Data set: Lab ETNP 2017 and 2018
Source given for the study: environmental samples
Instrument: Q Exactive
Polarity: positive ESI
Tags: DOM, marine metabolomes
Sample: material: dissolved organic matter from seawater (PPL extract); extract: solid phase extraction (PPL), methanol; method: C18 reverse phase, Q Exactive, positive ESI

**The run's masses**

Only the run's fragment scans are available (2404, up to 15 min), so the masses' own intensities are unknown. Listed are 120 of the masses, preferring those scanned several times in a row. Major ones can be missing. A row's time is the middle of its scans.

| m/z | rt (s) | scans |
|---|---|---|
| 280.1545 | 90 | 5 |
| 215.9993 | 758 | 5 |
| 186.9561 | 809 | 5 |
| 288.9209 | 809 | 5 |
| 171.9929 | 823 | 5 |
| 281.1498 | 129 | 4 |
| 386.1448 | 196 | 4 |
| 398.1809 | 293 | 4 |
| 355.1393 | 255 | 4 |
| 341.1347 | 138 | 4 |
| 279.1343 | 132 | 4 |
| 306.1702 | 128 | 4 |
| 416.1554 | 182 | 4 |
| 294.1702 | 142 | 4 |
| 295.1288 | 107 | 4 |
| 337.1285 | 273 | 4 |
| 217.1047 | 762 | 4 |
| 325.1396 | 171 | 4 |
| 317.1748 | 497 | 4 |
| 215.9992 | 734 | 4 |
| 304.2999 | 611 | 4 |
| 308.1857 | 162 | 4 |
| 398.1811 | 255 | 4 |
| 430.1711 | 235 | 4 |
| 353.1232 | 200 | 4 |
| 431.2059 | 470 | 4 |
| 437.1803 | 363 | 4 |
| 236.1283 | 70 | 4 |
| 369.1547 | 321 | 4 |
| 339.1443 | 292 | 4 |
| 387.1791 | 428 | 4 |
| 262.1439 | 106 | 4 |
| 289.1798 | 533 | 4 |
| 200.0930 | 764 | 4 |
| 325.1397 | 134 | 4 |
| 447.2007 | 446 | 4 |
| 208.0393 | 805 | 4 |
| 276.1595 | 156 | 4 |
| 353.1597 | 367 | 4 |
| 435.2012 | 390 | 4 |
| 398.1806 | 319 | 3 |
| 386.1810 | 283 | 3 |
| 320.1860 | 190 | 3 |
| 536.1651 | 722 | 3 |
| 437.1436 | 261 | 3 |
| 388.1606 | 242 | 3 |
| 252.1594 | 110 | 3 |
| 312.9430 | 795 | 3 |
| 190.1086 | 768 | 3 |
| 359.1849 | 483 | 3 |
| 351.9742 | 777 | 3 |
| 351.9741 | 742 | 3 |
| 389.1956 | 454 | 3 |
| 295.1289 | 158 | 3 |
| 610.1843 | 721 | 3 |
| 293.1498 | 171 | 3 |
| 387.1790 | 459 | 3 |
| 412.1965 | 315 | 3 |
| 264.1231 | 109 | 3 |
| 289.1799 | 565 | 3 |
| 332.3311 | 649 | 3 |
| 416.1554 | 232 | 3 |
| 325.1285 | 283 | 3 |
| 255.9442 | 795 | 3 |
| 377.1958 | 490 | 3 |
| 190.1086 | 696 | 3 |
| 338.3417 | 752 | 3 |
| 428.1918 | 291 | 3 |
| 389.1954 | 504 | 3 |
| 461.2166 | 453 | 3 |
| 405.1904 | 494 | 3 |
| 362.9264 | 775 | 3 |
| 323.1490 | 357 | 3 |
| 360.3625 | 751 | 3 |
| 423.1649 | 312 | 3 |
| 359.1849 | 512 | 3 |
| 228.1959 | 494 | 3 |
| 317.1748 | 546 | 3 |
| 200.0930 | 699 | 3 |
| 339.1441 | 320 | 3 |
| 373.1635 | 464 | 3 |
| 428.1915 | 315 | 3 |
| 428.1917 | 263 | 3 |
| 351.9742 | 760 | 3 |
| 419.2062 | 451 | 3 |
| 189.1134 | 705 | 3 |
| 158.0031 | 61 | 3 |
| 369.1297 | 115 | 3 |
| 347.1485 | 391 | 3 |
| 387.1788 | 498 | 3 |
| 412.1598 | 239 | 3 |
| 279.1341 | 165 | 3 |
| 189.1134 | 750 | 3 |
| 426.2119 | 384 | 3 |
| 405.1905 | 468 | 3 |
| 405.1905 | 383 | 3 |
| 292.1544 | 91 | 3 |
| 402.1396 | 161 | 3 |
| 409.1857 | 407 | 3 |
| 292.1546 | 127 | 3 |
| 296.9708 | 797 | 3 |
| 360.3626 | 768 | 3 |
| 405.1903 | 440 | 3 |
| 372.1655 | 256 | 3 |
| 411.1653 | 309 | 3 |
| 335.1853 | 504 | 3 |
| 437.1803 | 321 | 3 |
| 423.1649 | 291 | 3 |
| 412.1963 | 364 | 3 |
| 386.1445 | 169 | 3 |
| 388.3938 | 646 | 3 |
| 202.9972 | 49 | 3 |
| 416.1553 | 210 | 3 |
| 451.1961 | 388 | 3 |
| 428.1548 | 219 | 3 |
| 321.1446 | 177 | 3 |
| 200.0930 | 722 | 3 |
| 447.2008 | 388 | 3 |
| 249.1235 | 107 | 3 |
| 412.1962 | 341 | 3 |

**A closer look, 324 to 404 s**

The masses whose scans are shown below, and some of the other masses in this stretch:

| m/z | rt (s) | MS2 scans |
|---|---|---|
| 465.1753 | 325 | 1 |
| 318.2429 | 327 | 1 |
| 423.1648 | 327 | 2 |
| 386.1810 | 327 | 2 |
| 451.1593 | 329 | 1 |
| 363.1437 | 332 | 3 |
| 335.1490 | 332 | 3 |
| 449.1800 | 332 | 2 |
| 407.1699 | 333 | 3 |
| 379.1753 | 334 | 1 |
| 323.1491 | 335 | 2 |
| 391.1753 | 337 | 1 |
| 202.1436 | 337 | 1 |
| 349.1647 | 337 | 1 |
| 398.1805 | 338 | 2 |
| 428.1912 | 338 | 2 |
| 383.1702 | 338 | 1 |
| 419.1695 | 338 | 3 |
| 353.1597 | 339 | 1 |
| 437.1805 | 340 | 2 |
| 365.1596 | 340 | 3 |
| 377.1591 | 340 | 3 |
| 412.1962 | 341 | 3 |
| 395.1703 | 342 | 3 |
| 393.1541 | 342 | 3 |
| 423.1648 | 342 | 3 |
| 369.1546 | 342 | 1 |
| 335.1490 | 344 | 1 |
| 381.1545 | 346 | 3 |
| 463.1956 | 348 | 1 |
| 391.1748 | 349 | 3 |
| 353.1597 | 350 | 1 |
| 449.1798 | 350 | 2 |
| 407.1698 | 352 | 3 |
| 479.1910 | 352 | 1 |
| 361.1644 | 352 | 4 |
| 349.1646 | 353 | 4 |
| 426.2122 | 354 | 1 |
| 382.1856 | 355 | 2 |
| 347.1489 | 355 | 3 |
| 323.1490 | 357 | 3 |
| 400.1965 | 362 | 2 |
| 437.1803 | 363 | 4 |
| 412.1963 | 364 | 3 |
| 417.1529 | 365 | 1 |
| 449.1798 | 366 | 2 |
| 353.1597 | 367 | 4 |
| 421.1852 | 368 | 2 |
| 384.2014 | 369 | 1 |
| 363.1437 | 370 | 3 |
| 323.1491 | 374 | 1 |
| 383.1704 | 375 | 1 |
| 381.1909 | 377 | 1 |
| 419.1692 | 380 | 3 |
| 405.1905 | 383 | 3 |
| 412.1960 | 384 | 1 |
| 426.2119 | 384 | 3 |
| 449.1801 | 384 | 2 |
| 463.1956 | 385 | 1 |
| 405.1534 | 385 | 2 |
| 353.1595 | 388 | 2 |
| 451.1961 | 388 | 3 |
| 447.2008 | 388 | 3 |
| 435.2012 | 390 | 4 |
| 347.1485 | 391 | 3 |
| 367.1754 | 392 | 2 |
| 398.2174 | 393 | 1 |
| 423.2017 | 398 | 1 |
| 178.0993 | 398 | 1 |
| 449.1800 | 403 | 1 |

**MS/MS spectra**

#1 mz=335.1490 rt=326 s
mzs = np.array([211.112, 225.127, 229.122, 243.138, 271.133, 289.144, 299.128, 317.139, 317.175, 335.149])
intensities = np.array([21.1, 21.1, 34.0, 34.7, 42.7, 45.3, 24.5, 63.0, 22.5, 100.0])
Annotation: The ion is C18H23O6+.
Fragment ions: 211.112 C15H15O+; 225.127 C16H17O+; 229.122 C15H17O2+; 243.138 C16H19O2+ loss of C2H4O4; 271.133 C17H19O3+ loss of CH2O2 + H2O; 289.144 C17H21O4+ loss of CH2O2; 299.128 C18H19O4+ loss of 2 H2O; 317.139 C18H21O5+ loss of H2O; 335.149 C18H23O6+ (precursor)

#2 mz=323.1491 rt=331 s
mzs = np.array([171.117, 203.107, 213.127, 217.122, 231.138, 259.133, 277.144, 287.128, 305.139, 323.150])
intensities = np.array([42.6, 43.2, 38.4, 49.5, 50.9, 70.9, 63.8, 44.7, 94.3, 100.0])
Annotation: The ion is C17H23O6+.
Fragment ions: 171.117 C13H15+; 203.107 C13H15O2+; 213.127 C15H17O+; 217.122 C14H17O2+; 231.138 C15H19O2+ loss of C2H4O4; 259.133 C16H19O3+ loss of CH2O2 + H2O; 277.144 C16H21O4+ loss of CH2O2; 287.128 C17H19O4+ loss of 2 H2O; 305.139 C17H21O5+ loss of H2O; 323.150 C17H23O6+ (precursor)

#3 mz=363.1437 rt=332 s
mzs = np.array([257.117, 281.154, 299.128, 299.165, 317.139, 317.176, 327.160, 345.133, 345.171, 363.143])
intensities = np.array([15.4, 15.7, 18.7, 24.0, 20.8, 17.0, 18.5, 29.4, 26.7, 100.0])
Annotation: C19H23O7+; most likely C19H22O7 as [M+H]+. No structure assigned.
Fragment ions: 257.117 C16H17O3+; 299.128 C18H19O4+ loss of CH2O2 + H2O; 317.139 C18H21O5+ loss of CH2O2; 345.133 C19H21O6+ loss of H2O; 363.143 C19H23O7+ (precursor)

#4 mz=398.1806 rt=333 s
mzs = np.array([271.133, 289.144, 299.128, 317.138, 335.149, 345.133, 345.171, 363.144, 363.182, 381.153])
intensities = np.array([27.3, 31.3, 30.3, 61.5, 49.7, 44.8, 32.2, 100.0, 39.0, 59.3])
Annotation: C19H28NO8+; most likely C19H24O8 as [M+NH4]+. No structure assigned.
Fragment ions: 271.133 C17H19O3+; 289.144 C17H21O4+; 299.128 C18H19O4+; 317.138 C18H21O5+; 335.149 C18H23O6+ loss of CH5NO2; 345.133 C19H21O6+ loss of 2 H2O + NH3; 363.144 C19H23O7+ loss of H2O + NH3

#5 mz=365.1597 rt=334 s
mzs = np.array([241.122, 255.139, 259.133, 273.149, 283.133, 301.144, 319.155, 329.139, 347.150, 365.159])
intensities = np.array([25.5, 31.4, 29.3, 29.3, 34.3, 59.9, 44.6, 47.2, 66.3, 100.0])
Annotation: The ion is C19H25O7+.
Fragment ions: 241.122 C16H17O2+; 255.139 C17H19O2+; 259.133 C16H19O3+; 273.149 C17H21O3+ loss of C2H4O4; 283.133 C18H19O3+; 301.144 C18H21O4+ loss of CH2O2 + H2O; 319.155 C18H23O5+ loss of CH2O2; 329.139 C19H21O5+ loss of 2 H2O; 347.150 C19H23O6+ loss of H2O; 365.159 C19H25O7+ (precursor)

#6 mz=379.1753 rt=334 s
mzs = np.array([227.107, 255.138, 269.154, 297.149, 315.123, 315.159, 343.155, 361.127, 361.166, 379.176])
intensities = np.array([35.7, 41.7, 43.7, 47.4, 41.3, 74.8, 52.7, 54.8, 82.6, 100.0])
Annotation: C20H27O7+; most likely C20H26O7 as [M+H]+. No structure assigned.
Fragment ions: 227.107 C15H15O2+; 255.138 C17H19O2+; 269.154 C18H21O2+; 297.149 C19H21O3+; 315.123 C18H19O5+; 315.159 C19H23O4+ loss of CH2O2 + H2O; 343.155 C20H23O5+ loss of 2 H2O; 361.166 C20H25O6+ loss of H2O; 379.176 C20H27O7+ (precursor)

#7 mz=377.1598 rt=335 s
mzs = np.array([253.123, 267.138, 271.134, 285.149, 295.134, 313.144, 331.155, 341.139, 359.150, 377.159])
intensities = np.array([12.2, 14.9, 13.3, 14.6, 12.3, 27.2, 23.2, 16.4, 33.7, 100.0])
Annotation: The ion is C20H25O7+.
Fragment ions: 253.123 C17H17O2+; 267.138 C18H19O2+; 271.134 C17H19O3+; 285.149 C18H21O3+ loss of C2H4O4; 295.134 C19H19O3+; 313.144 C19H21O4+ loss of CH2O2 + H2O; 331.155 C19H23O5+ loss of CH2O2; 341.139 C20H21O5+ loss of 2 H2O; 359.150 C20H23O6+ loss of H2O; 377.159 C20H25O7+ (precursor)

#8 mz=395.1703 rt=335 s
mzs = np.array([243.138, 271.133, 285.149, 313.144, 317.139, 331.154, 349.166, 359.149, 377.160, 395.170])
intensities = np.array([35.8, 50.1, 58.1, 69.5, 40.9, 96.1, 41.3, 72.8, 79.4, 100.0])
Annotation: The ion is C20H27O8+.
Fragment ions: 243.138 C16H19O2+; 271.133 C17H19O3+; 285.149 C18H21O3+; 313.144 C19H21O4+; 317.139 C18H21O5+ loss of C2H6O3; 331.154 C19H23O5+ loss of CH2O2 + H2O; 349.166 C19H25O6+ loss of CH2O2; 359.149 C20H23O6+ loss of 2 H2O; 377.160 C20H25O7+ loss of H2O; 395.170 C20H27O8+ (precursor)

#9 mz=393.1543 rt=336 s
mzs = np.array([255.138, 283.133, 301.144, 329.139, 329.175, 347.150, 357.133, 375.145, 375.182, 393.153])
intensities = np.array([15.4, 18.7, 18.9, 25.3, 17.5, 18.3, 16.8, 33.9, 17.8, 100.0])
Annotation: The ion is C20H25O8+.
Fragment ions: 255.138 C17H19O2+; 283.133 C18H19O3+; 301.144 C18H21O4+ loss of C2H4O4; 329.139 C19H21O5+ loss of CH2O2 + H2O; 347.150 C19H23O6+ loss of CH2O2; 357.133 C20H21O6+ loss of 2 H2O; 375.145 C20H23O7+ loss of H2O; 393.153 C20H25O8+ (precursor)

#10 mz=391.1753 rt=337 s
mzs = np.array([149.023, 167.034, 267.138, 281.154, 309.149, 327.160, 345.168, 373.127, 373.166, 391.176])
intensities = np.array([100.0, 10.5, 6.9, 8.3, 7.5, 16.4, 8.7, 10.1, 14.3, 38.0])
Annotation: The ion is C21H27O7+.
Fragment ions: 149.023 C8H5O3+; 167.034 C8H7O4+; 267.138 C18H19O2+; 281.154 C19H21O2+; 309.149 C20H21O3+; 327.160 C20H23O4+ loss of CH2O2 + H2O; 373.166 C21H25O6+ loss of H2O; 391.176 C21H27O7+ (precursor)

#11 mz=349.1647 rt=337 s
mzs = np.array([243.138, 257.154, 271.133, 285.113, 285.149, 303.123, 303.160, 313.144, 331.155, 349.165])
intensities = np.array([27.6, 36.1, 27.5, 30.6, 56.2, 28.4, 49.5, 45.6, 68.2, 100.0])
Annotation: The ion is C19H25O6+.
Fragment ions: 243.138 C16H19O2+; 257.154 C17H21O2+ loss of C2H4O4; 271.133 C17H19O3+ loss of C2H6O3; 285.113 C17H17O4+; 285.149 C18H21O3+ loss of CH2O2 + H2O; 303.123 C17H19O5+ loss of C2H6O; 303.160 C18H23O4+ loss of CH2O2; 313.144 C19H21O4+ loss of 2 H2O; 331.155 C19H23O5+ loss of H2O; 349.165 C19H25O6+ (precursor)

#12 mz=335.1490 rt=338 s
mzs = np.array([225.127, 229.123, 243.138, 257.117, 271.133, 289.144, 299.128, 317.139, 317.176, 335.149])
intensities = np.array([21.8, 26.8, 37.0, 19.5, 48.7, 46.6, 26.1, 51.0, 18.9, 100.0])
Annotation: The ion is C18H23O6+.
Fragment ions: 225.127 C16H17O+; 229.123 C15H17O2+; 243.138 C16H19O2+ loss of C2H4O4; 257.117 C16H17O3+ loss of C2H6O3; 271.133 C17H19O3+ loss of CH2O2 + H2O; 289.144 C17H21O4+ loss of CH2O2; 299.128 C18H19O4+ loss of 2 H2O; 317.139 C18H21O5+ loss of H2O; 335.149 C18H23O6+ (precursor)

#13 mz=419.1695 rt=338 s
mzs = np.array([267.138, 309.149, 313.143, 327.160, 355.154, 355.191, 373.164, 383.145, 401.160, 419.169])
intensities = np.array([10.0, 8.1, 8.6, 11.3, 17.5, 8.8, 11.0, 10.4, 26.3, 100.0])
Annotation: The ion is C22H27O8+.
Fragment ions: 267.138 C18H19O2+; 309.149 C20H21O3+; 313.143 C19H21O4+; 327.160 C20H23O4+ loss of C2H4O4; 355.154 C21H23O5+ loss of CH2O2 + H2O; 401.160 C22H25O7+ loss of H2O; 419.169 C22H27O8+ (precursor)

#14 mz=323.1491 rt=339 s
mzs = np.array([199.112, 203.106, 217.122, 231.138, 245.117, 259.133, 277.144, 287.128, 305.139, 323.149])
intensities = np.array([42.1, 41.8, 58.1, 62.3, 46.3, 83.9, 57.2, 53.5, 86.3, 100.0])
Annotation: The ion is C17H23O6+.
Fragment ions: 199.112 C14H15O+; 203.106 C13H15O2+; 217.122 C14H17O2+; 231.138 C15H19O2+ loss of C2H4O4; 245.117 C15H17O3+ loss of C2H6O3; 259.133 C16H19O3+ loss of CH2O2 + H2O; 277.144 C16H21O4+ loss of CH2O2; 287.128 C17H19O4+ loss of 2 H2O; 305.139 C17H21O5+ loss of H2O; 323.149 C17H23O6+ (precursor)

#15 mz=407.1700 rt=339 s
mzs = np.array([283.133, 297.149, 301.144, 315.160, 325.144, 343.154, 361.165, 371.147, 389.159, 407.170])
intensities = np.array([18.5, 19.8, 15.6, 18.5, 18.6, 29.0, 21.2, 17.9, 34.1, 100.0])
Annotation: C21H27O8+; most likely C21H26O8 as [M+H]+. No structure assigned.
Fragment ions: 283.133 C18H19O3+; 297.149 C19H21O3+; 301.144 C18H21O4+; 315.160 C19H23O4+ loss of C2H4O4; 325.144 C20H21O4+; 343.154 C20H23O5+ loss of CH2O2 + H2O; 361.165 C20H25O6+ loss of CH2O2; 389.159 C21H25O7+ loss of H2O; 407.170 C21H27O8+ (precursor)

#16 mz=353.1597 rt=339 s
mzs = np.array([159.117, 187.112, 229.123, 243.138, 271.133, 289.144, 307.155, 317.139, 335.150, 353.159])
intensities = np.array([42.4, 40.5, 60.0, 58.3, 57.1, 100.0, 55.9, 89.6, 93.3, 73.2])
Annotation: C18H25O7+; most likely C18H24O7 as [M+H]+. No structure assigned.
Fragment ions: 159.117 C12H15+; 187.112 C13H15O+; 229.123 C15H17O2+; 243.138 C16H19O2+; 271.133 C17H19O3+; 289.144 C17H21O4+ loss of CH2O2 + H2O; 307.155 C17H23O5+ loss of CH2O2; 317.139 C18H21O5+ loss of 2 H2O; 335.150 C18H23O6+ loss of H2O; 353.159 C18H25O7+ (precursor)

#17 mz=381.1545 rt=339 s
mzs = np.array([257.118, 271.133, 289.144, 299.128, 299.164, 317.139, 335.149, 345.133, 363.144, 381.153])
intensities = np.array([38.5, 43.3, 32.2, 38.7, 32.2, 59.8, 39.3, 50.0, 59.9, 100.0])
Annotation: The ion is C19H25O8+.
Fragment ions: 257.118 C16H17O3+; 271.133 C17H19O3+; 289.144 C17H21O4+ loss of C2H4O4; 299.128 C18H19O4+; 317.139 C18H21O5+ loss of CH2O2 + H2O; 335.149 C18H23O6+ loss of CH2O2; 345.133 C19H21O6+ loss of 2 H2O; 363.144 C19H23O7+ loss of H2O; 381.153 C19H25O8+ (precursor)

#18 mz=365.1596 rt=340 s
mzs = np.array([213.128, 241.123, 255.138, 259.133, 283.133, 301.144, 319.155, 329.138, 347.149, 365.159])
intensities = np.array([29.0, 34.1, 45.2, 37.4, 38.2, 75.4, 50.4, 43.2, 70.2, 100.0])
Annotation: The ion is C19H25O7+.
Fragment ions: 213.128 C15H17O+; 241.123 C16H17O2+; 255.138 C17H19O2+; 259.133 C16H19O3+; 283.133 C18H19O3+; 301.144 C18H21O4+ loss of CH2O2 + H2O; 319.155 C18H23O5+ loss of CH2O2; 329.138 C19H21O5+ loss of 2 H2O; 347.149 C19H23O6+ loss of H2O; 365.159 C19H25O7+ (precursor)

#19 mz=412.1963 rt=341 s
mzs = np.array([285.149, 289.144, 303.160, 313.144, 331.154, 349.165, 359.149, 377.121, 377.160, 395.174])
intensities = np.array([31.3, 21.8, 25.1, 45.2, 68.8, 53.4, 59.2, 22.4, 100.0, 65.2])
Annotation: C20H30NO8+; most likely C20H26O8 as [M+NH4]+. No structure assigned.
Fragment ions: 285.149 C18H21O3+; 289.144 C17H21O4+; 303.160 C18H23O4+; 313.144 C19H21O4+; 331.154 C19H23O5+; 349.165 C19H25O6+ loss of CH5NO2; 359.149 C20H23O6+ loss of 2 H2O + NH3; 377.160 C20H25O7+ loss of H2O + NH3

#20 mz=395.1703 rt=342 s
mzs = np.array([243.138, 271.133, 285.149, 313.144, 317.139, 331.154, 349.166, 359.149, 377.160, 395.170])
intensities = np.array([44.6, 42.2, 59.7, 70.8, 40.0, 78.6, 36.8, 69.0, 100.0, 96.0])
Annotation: The ion is C20H27O8+.
Fragment ions: 243.138 C16H19O2+; 271.133 C17H19O3+; 285.149 C18H21O3+; 313.144 C19H21O4+; 317.139 C18H21O5+ loss of C2H6O3; 331.154 C19H23O5+ loss of CH2O2 + H2O; 349.166 C19H25O6+ loss of CH2O2; 359.149 C20H23O6+ loss of 2 H2O; 377.160 C20H25O7+ loss of H2O; 395.170 C20H27O8+ (precursor)

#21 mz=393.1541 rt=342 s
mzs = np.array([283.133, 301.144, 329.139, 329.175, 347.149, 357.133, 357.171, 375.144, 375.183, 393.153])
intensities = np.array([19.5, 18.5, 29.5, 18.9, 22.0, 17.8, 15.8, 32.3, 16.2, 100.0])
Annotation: The ion is C20H25O8+.
Fragment ions: 283.133 C18H19O3+; 301.144 C18H21O4+ loss of C2H4O4; 329.139 C19H21O5+ loss of CH2O2 + H2O; 347.149 C19H23O6+ loss of CH2O2; 357.133 C20H21O6+ loss of 2 H2O; 375.144 C20H23O7+ loss of H2O; 393.153 C20H25O8+ (precursor)

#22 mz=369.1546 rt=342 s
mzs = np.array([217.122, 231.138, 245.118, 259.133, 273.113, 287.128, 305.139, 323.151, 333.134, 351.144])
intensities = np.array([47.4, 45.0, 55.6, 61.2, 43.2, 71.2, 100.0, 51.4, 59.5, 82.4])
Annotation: C18H25O8+; most likely C18H24O8 as [M+H]+. No structure assigned.
Fragment ions: 217.122 C14H17O2+; 231.138 C15H19O2+; 245.118 C15H17O3+; 259.133 C16H19O3+; 273.113 C16H17O4+; 287.128 C17H19O4+; 305.139 C17H21O5+ loss of CH2O2 + H2O; 333.134 C18H21O6+ loss of 2 H2O; 351.144 C18H23O7+ loss of H2O

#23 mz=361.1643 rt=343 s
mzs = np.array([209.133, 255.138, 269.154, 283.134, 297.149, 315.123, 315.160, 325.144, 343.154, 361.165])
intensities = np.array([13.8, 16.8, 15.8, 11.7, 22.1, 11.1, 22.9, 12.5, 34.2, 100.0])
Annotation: The ion is C20H25O6+.
Fragment ions: 209.133 C16H17+; 255.138 C17H19O2+; 269.154 C18H21O2+ loss of C2H4O4; 283.134 C18H19O3+ loss of C2H6O3; 297.149 C19H21O3+ loss of CH2O2 + H2O; 315.123 C18H19O5+ loss of C2H6O; 315.160 C19H23O4+ loss of CH2O2; 325.144 C20H21O4+ loss of 2 H2O; 343.154 C20H23O5+ loss of H2O; 361.165 C20H25O6+ (precursor)

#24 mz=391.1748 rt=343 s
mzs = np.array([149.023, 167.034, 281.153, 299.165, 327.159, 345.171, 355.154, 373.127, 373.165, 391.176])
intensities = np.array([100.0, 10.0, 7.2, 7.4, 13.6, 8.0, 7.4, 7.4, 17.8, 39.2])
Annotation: The ion is C21H27O7+.
Fragment ions: 149.023 C8H5O3+; 167.034 C8H7O4+; 281.153 C19H21O2+; 299.165 C19H23O3+ loss of C2H4O4; 327.159 C20H23O4+ loss of CH2O2 + H2O; 345.171 C20H25O5+ loss of CH2O2; 355.154 C21H23O5+ loss of 2 H2O; 373.165 C21H25O6+ loss of H2O; 391.176 C21H27O7+ (precursor)

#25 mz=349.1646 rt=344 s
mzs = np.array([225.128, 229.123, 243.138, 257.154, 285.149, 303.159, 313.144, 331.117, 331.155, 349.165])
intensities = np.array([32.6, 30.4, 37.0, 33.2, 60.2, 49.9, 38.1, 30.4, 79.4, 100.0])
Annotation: The ion is C19H25O6+.
Fragment ions: 225.128 C16H17O+; 229.123 C15H17O2+; 243.138 C16H19O2+; 257.154 C17H21O2+ loss of C2H4O4; 285.149 C18H21O3+ loss of CH2O2 + H2O; 303.159 C18H23O4+ loss of CH2O2; 313.144 C19H21O4+ loss of 2 H2O; 331.155 C19H23O5+ loss of H2O; 349.165 C19H25O6+ (precursor)

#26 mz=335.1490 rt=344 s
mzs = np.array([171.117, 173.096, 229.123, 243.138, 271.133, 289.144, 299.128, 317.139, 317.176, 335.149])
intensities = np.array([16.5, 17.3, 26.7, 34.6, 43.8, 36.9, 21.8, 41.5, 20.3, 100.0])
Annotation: The ion is C18H23O6+.
Fragment ions: 171.117 C13H15+; 173.096 C12H13O+; 229.123 C15H17O2+; 243.138 C16H19O2+ loss of C2H4O4; 271.133 C17H19O3+ loss of CH2O2 + H2O; 289.144 C17H21O4+ loss of CH2O2; 299.128 C18H19O4+ loss of 2 H2O; 317.139 C18H21O5+ loss of H2O; 335.149 C18H23O6+ (precursor)

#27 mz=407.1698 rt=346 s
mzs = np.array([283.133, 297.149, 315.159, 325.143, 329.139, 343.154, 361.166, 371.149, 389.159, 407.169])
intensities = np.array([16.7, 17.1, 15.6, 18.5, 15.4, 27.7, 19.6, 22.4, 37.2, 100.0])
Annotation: C21H27O8+; most likely C21H26O8 as [M+H]+. No structure assigned.
Fragment ions: 283.133 C18H19O3+; 297.149 C19H21O3+; 315.159 C19H23O4+ loss of C2H4O4; 325.143 C20H21O4+; 329.139 C19H21O5+ loss of C2H6O3; 343.154 C20H23O5+ loss of CH2O2 + H2O; 361.166 C20H25O6+ loss of CH2O2; 371.149 C21H23O6+ loss of 2 H2O; 389.159 C21H25O7+ loss of H2O; 407.169 C21H27O8+ (precursor)

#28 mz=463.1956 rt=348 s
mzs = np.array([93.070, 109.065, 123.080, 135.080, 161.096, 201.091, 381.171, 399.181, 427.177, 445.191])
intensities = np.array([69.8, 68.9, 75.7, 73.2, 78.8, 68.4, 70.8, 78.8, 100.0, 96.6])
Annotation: Tentative composition C24H31O9+.
Fragment ions: 93.070 C7H9+; 109.065 C7H9O+; 123.080 C8H11O+; 135.080 C9H11O+; 161.096 C11H13O+; 201.091 C13H13O2+; 399.181 C23H27O6+ loss of CH2O2 + H2O; 427.177 C24H27O7+ loss of 2 H2O

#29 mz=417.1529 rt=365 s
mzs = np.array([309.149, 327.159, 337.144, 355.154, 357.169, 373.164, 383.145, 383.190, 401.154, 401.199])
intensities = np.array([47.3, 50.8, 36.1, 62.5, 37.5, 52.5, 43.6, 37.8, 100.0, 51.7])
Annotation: C20H26NaO8+; most likely C20H26O8 as [M+Na]+. No structure assigned. This ion alone may not settle the call.

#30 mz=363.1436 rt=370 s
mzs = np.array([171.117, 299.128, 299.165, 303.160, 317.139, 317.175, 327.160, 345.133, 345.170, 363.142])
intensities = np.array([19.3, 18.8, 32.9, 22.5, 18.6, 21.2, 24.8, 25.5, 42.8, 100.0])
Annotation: Precursor loses H2O to 345.133, CH2O2 to 317.139, CH2O2 + H2O to 299.128. Small ions: 171.117 C13H15+.

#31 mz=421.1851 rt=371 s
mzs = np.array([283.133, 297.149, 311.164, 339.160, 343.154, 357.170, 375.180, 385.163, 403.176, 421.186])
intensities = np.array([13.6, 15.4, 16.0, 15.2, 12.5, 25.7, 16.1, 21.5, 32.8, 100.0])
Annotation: C22H29O8+; most likely C22H28O8 as [M+H]+. No structure assigned.
Fragment ions: 283.133 C18H19O3+; 297.149 C19H21O3+; 311.164 C20H23O3+; 339.160 C21H23O4+; 343.154 C20H23O5+ loss of C2H6O3; 357.170 C21H25O5+ loss of CH2O2 + H2O; 375.180 C21H27O6+ loss of CH2O2; 403.176 C22H27O7+ loss of H2O; 421.186 C22H29O8+ (precursor)
Possible structures for C22H28O8 [M+H]+ (probability): CC1CC12C(=O)C1=C(C(=O)C2O)C2(C)CCCC(C)(CC(=O)O)C2C(O)C1OC=O 0.10; something else 0.90

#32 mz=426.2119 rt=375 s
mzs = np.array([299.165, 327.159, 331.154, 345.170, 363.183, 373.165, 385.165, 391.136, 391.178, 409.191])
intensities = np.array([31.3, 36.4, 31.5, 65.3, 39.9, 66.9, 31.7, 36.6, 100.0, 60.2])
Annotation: C21H32NO8+; most likely C21H28O8 as [M+NH4]+. No structure assigned.
Fragment ions: 299.165 C19H23O3+; 327.159 C20H23O4+; 331.154 C19H23O5+; 345.170 C20H25O5+; 373.165 C21H25O6+ loss of 2 H2O + NH3

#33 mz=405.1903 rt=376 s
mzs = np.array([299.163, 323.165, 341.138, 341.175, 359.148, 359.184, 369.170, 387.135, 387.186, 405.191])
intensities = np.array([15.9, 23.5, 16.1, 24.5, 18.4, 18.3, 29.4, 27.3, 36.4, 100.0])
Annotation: C22H29O7+; most likely C22H28O7 as [M+H]+. No structure assigned.
Fragment ions: 299.163 C19H23O3+; 323.165 C21H23O3+; 341.138 C20H21O5+; 341.175 C21H25O4+ loss of CH2O2 + H2O; 369.170 C22H25O5+ loss of 2 H2O; 405.191 C22H29O7+ (precursor)

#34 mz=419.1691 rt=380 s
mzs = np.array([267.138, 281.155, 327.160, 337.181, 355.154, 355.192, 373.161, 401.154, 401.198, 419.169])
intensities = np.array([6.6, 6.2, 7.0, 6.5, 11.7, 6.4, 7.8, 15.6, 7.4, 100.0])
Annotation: The ion is C22H27O8+.
Fragment ions: 267.138 C18H19O2+; 281.155 C19H21O2+; 327.160 C20H23O4+ loss of C2H4O4; 355.154 C21H23O5+ loss of CH2O2 + H2O; 419.169 C22H27O8+ (precursor)

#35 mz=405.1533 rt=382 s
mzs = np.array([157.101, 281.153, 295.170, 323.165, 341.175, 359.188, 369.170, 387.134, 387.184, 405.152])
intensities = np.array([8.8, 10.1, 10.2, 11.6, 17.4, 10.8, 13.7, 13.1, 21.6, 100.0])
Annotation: Small ions: 157.101 C12H13+.

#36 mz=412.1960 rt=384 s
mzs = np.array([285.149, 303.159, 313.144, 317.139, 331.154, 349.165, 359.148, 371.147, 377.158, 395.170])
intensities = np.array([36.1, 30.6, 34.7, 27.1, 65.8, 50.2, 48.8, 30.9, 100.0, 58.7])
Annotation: C20H30NO8+; most likely C20H26O8 as [M+NH4]+. No structure assigned.
Fragment ions: 285.149 C18H21O3+; 303.159 C18H23O4+; 313.144 C19H21O4+; 317.139 C18H21O5+; 331.154 C19H23O5+; 349.165 C19H25O6+ loss of CH5NO2; 359.148 C20H23O6+ loss of 2 H2O + NH3; 395.170 C20H27O8+ loss of NH3

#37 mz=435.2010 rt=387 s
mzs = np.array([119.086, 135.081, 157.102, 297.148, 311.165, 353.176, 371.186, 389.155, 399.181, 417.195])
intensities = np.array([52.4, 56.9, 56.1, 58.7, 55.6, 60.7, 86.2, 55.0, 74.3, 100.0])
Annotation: C23H31O8+; most likely C23H30O8 as [M+H]+. No structure assigned.
Fragment ions: 119.086 C9H11+; 135.081 C9H11O+; 157.102 C12H13+; 297.148 C19H21O3+; 311.165 C20H23O3+; 353.176 C22H25O4+; 371.186 C22H27O5+ loss of CH2O2 + H2O; 399.181 C23H27O6+ loss of 2 H2O

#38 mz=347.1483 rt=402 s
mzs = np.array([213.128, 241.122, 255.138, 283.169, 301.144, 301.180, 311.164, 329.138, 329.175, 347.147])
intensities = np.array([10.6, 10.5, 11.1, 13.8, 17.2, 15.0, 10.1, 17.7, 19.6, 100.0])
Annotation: C19H23O6+; most likely C19H22O6 as [M+H]+. No structure assigned.
Fragment ions: 213.128 C15H17O+; 241.122 C16H17O2+; 255.138 C17H19O2+ loss of C2H4O4; 301.144 C18H21O4+ loss of CH2O2; 329.138 C19H21O5+ loss of H2O; 347.147 C19H23O6+ (precursor)
Possible structures for C19H22O6 [M+H]+ (probability): Gibberellic acid, C=C1CC23CC1(O)CCC2C12C=CC(O)C(C)(C(=O)O1)C2C3C(=O)O 0.17; Ponalactone A, CC(C)C1OC(=O)C=C2C1=CC1OC(=O)C3(C)C(O)C4OC4C2(C)C13 0.06; something else 0.77

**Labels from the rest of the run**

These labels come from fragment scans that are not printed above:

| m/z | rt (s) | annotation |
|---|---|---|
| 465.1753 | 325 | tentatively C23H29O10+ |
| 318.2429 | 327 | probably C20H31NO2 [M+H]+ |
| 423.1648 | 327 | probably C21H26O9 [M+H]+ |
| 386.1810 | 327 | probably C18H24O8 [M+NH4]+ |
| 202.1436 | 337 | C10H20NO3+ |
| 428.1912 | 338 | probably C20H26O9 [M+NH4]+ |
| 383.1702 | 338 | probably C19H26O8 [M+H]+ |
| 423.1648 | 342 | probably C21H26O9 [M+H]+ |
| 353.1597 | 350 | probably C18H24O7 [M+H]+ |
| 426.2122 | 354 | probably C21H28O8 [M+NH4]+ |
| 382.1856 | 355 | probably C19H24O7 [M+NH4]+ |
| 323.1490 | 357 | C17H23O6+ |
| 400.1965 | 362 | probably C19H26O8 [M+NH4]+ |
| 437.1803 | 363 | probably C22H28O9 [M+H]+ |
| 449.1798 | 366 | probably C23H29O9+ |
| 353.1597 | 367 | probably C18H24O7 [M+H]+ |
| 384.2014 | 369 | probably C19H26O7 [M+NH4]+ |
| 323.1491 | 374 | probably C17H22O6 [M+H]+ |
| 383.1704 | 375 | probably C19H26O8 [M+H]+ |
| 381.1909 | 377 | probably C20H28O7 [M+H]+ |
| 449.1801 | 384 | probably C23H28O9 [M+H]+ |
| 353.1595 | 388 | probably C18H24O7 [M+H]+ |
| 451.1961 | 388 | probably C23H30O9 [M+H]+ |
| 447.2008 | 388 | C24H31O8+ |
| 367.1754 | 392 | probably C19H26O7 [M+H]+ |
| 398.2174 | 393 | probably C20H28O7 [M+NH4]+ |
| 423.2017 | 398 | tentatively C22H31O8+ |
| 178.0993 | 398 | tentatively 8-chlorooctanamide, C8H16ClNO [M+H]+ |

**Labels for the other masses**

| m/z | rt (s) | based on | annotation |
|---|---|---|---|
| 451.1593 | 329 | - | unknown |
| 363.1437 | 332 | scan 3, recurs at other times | probably C19H22O7 [M+H]+ (perhaps background, or a peak's tail) |
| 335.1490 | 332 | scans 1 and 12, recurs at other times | C18H23O6+ (perhaps background, or a peak's tail) |
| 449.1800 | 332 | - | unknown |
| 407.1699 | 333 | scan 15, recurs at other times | probably C21H26O8 [M+H]+ (perhaps background, or a peak's tail) |
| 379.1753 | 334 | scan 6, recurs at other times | probably C20H26O7 [M+H]+ (perhaps background, or a peak's tail) |
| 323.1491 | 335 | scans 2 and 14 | C17H23O6+ |
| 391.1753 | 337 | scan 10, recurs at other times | C21H27O7+ (perhaps background, or a peak's tail) |
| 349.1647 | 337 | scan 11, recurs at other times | C19H25O6+ (perhaps background, or a peak's tail) |
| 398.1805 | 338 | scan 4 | probably C19H24O8 [M+NH4]+ |
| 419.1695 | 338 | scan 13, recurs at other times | C22H27O8+ (perhaps background, or a peak's tail) |
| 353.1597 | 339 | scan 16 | probably C18H24O7 [M+H]+ |
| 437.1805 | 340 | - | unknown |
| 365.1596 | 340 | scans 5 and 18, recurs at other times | C19H25O7+ (perhaps background, or a peak's tail) |
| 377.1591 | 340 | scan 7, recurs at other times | C20H25O7+ (perhaps background, or a peak's tail) |
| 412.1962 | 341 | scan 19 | probably C20H26O8 [M+NH4]+ |
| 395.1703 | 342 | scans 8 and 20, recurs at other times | C20H27O8+ (perhaps background, or a peak's tail) |
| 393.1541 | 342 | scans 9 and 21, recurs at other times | C20H25O8+ (perhaps background, or a peak's tail) |
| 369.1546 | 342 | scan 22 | probably C18H24O8 [M+H]+ |
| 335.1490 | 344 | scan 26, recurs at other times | C18H23O6+ (perhaps background, or a peak's tail) |
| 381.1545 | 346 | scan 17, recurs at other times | C19H25O8+ (perhaps background, or a peak's tail) |
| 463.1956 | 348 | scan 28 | tentatively C24H31O9+ |
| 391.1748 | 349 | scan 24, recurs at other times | C21H27O7+ (perhaps background, or a peak's tail) |
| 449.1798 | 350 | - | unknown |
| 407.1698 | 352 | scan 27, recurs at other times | probably C21H26O8 [M+H]+ (perhaps background, or a peak's tail) |
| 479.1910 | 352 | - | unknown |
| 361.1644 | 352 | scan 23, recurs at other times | C20H25O6+ (perhaps background, or a peak's tail) |
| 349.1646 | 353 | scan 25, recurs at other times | C19H25O6+ (perhaps background, or a peak's tail) |
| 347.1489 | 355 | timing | probably [M+H-H2O]+ of the molecule that gives 382.1856 (C19H24O7) |
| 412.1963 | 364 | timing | probably [M+NH4]+ of the molecule that gives 417.1529 (C20H26O8) |
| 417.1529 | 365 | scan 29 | probably C20H26O8 [M+Na]+ |
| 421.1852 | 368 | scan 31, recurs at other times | probably C22H28O8 [M+H]+ (perhaps background, or a peak's tail) |
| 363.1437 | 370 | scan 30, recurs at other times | unknown (perhaps background, or a peak's tail) |
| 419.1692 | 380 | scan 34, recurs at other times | C22H27O8+ (perhaps background, or a peak's tail) |
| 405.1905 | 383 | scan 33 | probably C22H28O7 [M+H]+ |
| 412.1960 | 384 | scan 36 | probably C20H26O8 [M+NH4]+ |
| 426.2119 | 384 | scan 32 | probably C21H28O8 [M+NH4]+ |
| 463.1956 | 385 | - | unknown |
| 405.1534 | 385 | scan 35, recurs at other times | unknown (perhaps background, or a peak's tail) |
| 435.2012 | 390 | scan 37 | probably C23H30O8 [M+H]+ |
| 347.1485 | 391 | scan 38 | probably C19H22O6 [M+H]+ |
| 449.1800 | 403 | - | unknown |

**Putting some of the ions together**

- At 355 s, 2 masses probably come from one molecule, C19H24O7: 382.1856 [M+NH4]+ and 347.1489 [M+H-H2O]+.
- At 365 s, 2 masses probably come from one molecule, C20H26O8: 417.1529 [M+Na]+ and 412.1963 [M+NH4]+.